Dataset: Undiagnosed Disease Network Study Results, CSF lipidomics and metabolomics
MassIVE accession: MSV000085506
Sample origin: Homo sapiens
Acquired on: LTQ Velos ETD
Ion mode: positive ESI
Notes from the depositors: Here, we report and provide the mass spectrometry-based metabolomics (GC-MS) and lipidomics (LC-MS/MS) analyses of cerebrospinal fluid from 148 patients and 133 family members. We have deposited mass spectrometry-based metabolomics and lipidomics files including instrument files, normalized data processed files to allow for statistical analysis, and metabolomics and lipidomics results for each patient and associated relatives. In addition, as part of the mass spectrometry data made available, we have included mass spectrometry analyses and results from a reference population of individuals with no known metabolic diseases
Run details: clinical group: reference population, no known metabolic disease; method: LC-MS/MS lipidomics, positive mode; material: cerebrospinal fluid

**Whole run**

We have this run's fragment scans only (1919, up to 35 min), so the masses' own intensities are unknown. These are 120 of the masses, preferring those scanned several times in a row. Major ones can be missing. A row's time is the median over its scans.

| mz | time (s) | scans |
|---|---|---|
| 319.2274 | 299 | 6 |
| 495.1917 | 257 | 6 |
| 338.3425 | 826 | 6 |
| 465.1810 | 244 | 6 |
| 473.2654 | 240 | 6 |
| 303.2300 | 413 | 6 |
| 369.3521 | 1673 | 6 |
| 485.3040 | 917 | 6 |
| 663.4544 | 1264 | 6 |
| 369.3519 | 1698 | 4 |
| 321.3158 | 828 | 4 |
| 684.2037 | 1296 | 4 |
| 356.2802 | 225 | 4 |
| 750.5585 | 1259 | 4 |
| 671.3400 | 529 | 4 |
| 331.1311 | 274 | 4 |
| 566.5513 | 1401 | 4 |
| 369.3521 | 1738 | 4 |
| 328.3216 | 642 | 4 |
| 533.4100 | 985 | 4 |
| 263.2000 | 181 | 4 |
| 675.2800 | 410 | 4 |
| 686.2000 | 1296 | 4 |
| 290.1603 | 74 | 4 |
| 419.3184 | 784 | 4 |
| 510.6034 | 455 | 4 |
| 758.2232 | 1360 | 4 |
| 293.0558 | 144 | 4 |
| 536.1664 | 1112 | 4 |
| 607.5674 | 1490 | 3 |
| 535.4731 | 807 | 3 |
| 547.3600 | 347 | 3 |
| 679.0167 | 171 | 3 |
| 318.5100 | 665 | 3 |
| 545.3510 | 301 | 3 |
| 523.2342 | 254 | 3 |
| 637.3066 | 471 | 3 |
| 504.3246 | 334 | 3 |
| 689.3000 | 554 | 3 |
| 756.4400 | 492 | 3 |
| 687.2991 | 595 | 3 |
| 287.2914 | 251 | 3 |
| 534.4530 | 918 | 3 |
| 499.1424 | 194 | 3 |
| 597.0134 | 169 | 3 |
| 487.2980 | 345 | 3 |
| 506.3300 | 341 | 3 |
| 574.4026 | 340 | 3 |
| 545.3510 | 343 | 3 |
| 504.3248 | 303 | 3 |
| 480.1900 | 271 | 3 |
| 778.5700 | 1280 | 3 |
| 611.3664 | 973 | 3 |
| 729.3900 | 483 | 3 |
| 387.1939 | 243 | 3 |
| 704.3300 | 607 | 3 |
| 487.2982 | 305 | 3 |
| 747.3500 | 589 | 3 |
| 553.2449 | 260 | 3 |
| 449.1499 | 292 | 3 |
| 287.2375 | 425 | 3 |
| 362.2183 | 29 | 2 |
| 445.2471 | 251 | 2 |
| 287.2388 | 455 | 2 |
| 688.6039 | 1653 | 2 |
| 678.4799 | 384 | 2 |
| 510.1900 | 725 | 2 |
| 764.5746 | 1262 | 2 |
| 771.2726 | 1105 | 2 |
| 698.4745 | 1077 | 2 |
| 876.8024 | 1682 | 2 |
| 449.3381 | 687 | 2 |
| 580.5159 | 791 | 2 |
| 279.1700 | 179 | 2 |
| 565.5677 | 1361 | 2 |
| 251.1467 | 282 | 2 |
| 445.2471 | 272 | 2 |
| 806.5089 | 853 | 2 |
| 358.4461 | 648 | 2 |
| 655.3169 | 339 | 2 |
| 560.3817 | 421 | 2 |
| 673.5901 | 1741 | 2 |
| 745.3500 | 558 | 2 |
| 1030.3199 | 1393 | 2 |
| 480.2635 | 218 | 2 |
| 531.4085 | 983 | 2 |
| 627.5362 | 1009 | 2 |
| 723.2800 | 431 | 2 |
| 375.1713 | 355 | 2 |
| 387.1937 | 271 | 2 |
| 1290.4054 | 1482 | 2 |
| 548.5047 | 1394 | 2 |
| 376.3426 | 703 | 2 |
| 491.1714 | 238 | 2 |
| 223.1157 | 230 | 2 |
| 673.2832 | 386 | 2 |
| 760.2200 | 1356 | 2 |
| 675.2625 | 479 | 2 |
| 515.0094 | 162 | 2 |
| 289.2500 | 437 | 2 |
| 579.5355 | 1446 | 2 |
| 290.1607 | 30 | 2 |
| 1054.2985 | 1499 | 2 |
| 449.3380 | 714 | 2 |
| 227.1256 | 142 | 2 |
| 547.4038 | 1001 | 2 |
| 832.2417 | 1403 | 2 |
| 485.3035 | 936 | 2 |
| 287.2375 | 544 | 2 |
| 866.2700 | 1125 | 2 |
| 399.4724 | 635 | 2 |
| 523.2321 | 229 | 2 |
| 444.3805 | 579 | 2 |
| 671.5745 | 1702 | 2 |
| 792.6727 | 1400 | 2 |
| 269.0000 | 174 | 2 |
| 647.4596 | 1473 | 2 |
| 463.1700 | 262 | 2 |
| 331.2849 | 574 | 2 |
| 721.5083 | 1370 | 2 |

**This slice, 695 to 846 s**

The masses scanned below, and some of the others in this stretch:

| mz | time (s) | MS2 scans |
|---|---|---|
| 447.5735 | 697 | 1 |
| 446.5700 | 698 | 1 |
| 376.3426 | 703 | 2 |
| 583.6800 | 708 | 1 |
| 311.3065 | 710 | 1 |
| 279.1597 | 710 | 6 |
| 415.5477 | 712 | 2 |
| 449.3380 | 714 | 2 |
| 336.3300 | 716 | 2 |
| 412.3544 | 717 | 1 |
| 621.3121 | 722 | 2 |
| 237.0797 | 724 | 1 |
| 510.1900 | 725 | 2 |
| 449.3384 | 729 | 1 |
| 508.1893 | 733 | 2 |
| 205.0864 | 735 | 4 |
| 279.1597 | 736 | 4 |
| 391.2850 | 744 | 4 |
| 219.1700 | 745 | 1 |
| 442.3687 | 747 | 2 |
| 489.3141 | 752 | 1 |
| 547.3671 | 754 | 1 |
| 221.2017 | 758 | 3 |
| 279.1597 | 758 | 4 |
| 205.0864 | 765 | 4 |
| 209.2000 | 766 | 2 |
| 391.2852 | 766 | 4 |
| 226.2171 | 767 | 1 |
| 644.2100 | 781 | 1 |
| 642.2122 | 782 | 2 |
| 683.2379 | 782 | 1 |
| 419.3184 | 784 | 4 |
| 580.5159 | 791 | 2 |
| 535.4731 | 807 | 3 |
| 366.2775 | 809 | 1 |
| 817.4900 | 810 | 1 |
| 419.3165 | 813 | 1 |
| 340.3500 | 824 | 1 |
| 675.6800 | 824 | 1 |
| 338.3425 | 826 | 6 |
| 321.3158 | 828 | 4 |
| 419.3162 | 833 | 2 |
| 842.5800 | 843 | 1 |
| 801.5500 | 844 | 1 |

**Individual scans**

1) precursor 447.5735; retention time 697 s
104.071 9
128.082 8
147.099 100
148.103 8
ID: Low-mass fragments fit 128.082 C5H10N3O+, 104.071 C4H10NO2+. No confident formula. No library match.

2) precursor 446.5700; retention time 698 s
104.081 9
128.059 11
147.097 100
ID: Reads as siloxane background ion. A better scan would help confirm this. Confidence 0.93.

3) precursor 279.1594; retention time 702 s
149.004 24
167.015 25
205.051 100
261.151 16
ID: Composition C16H23O4+; not identified further. A better scan would help confirm this. Much of the strong signal is not assigned to this ion.

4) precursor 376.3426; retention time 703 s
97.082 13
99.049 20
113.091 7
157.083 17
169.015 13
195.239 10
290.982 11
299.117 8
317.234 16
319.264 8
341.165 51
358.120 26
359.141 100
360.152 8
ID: Tentative composition C21H46NO4+. A better scan would help confirm this. Much of the strong signal is not assigned to this ion.

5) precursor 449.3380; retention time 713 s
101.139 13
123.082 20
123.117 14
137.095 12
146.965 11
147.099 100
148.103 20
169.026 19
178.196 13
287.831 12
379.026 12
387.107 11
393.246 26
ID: Tentative composition C26H45N2O4+. A better scan would help confirm this.

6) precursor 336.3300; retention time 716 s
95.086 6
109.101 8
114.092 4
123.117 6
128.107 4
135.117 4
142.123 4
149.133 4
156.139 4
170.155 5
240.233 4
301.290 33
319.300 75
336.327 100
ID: Low-mass fragments fit 135.117 C10H15+, 128.107 C7H14NO+, 123.117 C9H15+, 114.092 C6H12NO+, 109.101 C8H13+, 95.086 C7H11+. No confident formula. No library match.

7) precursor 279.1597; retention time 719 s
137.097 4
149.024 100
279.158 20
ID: C16H23O4+; most likely C16H22O4 as [M+H]+. No structure assigned. Confidence 0.90. Likely class: Benzene and substituted derivatives. A better scan would help confirm this.
Ranked candidates for C16H22O4 [M+H]+:
- Dibutyl phthalate, CCCCOC(=O)c1ccccc1C(=O)OCCCC 0.34
- Diisobutyl phthalate, CC(C)COC(=O)c1ccccc1C(=O)OCC(C)C 0.06
- Octyl hydrogen phthalate, CCCCCCCCOC(=O)c1ccccc1C(=O)O 0.05
- something else 0.55
Peak assignments:
- 137.097 = C9H13O+
- 149.024 = C8H5O3+
- 279.158 = C16H23O4+ (precursor)

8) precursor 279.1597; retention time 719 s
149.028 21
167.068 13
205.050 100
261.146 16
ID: Tentative composition C16H23O4+. A better scan would help confirm this. Much of the strong signal is not assigned to this ion.

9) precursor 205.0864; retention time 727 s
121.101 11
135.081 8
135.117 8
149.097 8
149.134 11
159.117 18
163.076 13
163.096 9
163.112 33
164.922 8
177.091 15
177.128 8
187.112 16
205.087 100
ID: Tentative composition C12H13O3+. A better scan would help confirm this.

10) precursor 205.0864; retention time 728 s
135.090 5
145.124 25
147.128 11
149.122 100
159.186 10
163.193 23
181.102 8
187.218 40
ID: Tentative composition C12H13O3+. A better scan would help confirm this. Much of the strong signal is not assigned to this ion.

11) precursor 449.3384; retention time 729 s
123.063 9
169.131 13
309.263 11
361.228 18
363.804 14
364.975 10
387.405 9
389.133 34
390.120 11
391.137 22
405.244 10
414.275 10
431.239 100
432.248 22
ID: Tentative composition C26H45N2O4+. A better scan would help confirm this.

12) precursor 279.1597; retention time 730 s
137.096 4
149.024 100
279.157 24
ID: Tentatively Dibutyl phthalate, CCCCOC(=O)c1ccccc1C(=O)OCCCC or a related isomer (C16H22O4, [M+H]+). Confidence 0.51. Likely class: Benzene and substituted derivatives.
Peak assignments:
- 137.096 = C9H13O+
- 149.024 = C8H5O3+
- 279.157 = C16H23O4+ (precursor)

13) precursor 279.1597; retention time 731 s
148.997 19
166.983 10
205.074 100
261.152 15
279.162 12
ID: Composition C16H23O4+; not identified further. A better scan would help confirm this. Much of the strong signal is not assigned to this ion.

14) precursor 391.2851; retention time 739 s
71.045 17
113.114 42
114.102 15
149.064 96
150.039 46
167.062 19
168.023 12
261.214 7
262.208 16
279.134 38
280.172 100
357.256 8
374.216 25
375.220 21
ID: Tentative composition C24H39O4+. A better scan would help confirm this. Much of the strong signal is not assigned to this ion.

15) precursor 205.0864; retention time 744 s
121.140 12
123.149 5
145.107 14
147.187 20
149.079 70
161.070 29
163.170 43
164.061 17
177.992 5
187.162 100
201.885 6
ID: Tentative composition C12H13O3+. A better scan would help confirm this. Much of the strong signal is not assigned to this ion.

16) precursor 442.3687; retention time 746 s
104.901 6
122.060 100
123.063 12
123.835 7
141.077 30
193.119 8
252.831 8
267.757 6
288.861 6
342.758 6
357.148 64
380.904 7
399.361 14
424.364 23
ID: Low-mass fragments fit 141.077 C5H9N4O+, 122.060 C7H8NO+. No confident formula. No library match.

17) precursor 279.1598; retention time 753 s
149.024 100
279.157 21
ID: Tentatively Dibutyl phthalate, CCCCOC(=O)c1ccccc1C(=O)OCCCC or a related isomer (C16H22O4, [M+H]+). Confidence 0.51. Likely class: Benzene and substituted derivatives.
Peak assignments:
- 149.024 = C8H5O3+
- 279.157 = C16H23O4+ (precursor)

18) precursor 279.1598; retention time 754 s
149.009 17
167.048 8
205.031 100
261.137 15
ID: Composition C16H23O4+; not identified further. A better scan would help confirm this. Much of the strong signal is not assigned to this ion.

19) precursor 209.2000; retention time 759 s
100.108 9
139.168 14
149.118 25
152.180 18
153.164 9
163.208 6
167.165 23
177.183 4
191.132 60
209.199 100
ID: Low-mass fragments fit 153.164 C11H21+. No confident formula. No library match.

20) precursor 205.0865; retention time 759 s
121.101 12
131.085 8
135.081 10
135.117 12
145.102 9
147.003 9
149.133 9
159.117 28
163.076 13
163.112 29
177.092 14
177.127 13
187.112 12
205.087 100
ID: Tentative composition C12H13O3+. A better scan would help confirm this.

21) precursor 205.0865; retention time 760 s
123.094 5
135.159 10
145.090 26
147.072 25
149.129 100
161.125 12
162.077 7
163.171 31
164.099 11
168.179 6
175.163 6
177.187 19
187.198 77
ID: Tentative composition C12H13O3+. A better scan would help confirm this. Much of the strong signal is not assigned to this ion.

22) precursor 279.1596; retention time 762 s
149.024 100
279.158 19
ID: Tentatively Dibutyl phthalate, CCCCOC(=O)c1ccccc1C(=O)OCCCC or a related isomer (C16H22O4, [M+H]+). Confidence 0.52. Likely class: Benzene and substituted derivatives.
Peak assignments:
- 149.024 = C8H5O3+
- 279.158 = C16H23O4+ (precursor)

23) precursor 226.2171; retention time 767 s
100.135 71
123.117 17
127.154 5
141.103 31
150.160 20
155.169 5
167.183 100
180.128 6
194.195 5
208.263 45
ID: Low-mass fragments fit 123.117 C9H15+. No confident formula. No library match.

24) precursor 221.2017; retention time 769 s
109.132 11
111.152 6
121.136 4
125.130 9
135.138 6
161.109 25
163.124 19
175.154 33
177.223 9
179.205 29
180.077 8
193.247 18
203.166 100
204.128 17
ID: Tentative composition C14H25N2+.

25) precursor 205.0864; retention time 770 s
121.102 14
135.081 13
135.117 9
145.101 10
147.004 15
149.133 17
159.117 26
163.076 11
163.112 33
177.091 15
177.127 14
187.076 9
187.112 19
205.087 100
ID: Tentative composition C12H13O3+. A better scan would help confirm this.

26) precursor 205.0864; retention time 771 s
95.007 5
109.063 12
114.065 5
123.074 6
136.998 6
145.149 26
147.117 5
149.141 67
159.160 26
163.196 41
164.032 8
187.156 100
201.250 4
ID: Tentative composition C12H13O3+. A better scan would help confirm this. Much of the strong signal is not assigned to this ion.

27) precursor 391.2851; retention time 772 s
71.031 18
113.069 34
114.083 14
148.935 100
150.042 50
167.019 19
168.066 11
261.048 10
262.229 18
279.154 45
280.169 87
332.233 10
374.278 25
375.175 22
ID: Tentative composition C24H39O4+. Much of the strong signal is not assigned to this ion.

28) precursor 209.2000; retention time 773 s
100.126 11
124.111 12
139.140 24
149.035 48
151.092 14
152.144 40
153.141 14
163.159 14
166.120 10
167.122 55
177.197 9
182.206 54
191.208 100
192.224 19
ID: Losses from the precursor: C2H6O to 163.159. Low-mass fragments fit 152.144 C10H18N+. No confident formula. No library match.

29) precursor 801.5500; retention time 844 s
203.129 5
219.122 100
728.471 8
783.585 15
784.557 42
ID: Tentative composition C48H73N4O6+. A better scan would help confirm this. Confidence 0.66.
Peak assignments:
- 219.122 = C10H19O5+

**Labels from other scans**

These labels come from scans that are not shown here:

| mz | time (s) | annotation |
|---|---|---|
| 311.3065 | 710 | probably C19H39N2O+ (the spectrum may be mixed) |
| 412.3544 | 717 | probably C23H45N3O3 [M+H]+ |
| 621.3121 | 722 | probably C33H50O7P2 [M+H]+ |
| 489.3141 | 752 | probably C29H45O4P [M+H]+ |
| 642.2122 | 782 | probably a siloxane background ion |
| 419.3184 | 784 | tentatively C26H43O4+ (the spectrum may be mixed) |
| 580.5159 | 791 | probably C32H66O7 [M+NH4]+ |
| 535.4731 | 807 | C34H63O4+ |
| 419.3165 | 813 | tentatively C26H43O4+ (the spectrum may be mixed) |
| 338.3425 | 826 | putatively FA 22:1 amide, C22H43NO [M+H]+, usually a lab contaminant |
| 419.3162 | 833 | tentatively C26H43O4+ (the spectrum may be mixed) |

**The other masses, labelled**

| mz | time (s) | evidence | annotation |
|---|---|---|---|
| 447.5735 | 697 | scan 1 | unassigned |
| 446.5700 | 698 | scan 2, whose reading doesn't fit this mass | unassigned |
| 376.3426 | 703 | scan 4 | tentatively C21H46NO4+ (the spectrum may be mixed) |
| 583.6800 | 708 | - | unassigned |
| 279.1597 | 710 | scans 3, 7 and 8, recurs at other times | probably C16H22O4 [M+H]+ (perhaps background, or a peak's tail) |
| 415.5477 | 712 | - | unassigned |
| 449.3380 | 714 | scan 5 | tentatively C26H45N2O4+ |
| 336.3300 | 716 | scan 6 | unassigned |
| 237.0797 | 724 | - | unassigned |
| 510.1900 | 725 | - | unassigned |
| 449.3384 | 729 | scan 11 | tentatively C26H45N2O4+ |
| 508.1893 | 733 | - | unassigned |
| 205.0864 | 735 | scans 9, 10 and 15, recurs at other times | tentatively C12H13O3+ (perhaps background, or a peak's tail) |
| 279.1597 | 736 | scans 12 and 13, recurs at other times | tentatively Dibutyl phthalate or an isomer, C16H22O4 [M+H]+, usually a lab contaminant (perhaps background, or a peak's tail) |
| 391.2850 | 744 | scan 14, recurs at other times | tentatively C24H39O4+ (the spectrum may be mixed) (perhaps background, or a peak's tail) |
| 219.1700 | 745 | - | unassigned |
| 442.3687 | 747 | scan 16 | unassigned |
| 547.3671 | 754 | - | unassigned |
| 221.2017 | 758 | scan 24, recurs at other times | tentatively C14H25N2+ (perhaps background, or a peak's tail) |
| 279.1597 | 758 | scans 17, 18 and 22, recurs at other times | tentatively Dibutyl phthalate or an isomer, C16H22O4 [M+H]+, usually a lab contaminant (perhaps background, or a peak's tail) |
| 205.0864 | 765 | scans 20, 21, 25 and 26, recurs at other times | tentatively C12H13O3+ (perhaps background, or a peak's tail) |
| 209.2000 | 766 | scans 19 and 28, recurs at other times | unassigned (perhaps background, or a peak's tail) |
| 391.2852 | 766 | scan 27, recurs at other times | tentatively C24H39O4+ (the spectrum may be mixed) (perhaps background, or a peak's tail) |
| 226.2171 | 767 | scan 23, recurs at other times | unassigned (perhaps background, or a peak's tail) |
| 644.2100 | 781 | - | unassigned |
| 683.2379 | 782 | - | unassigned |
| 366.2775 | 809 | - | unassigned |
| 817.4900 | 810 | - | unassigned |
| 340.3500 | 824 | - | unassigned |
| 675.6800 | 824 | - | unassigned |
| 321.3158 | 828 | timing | probably [M+H-NH3]+ of the molecule that gives 338.3425 (putatively FA 22:1 amide), usually a lab contaminant |
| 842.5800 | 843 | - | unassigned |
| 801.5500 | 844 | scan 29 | tentatively C48H73N4O6+ |

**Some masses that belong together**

- At 826 s, 2 masses probably come from one molecule, putatively FA 22:1 amide (C22H43NO), usually a lab contaminant: 338.3425 [M+H]+ and 321.3158 [M+H-NH3]+.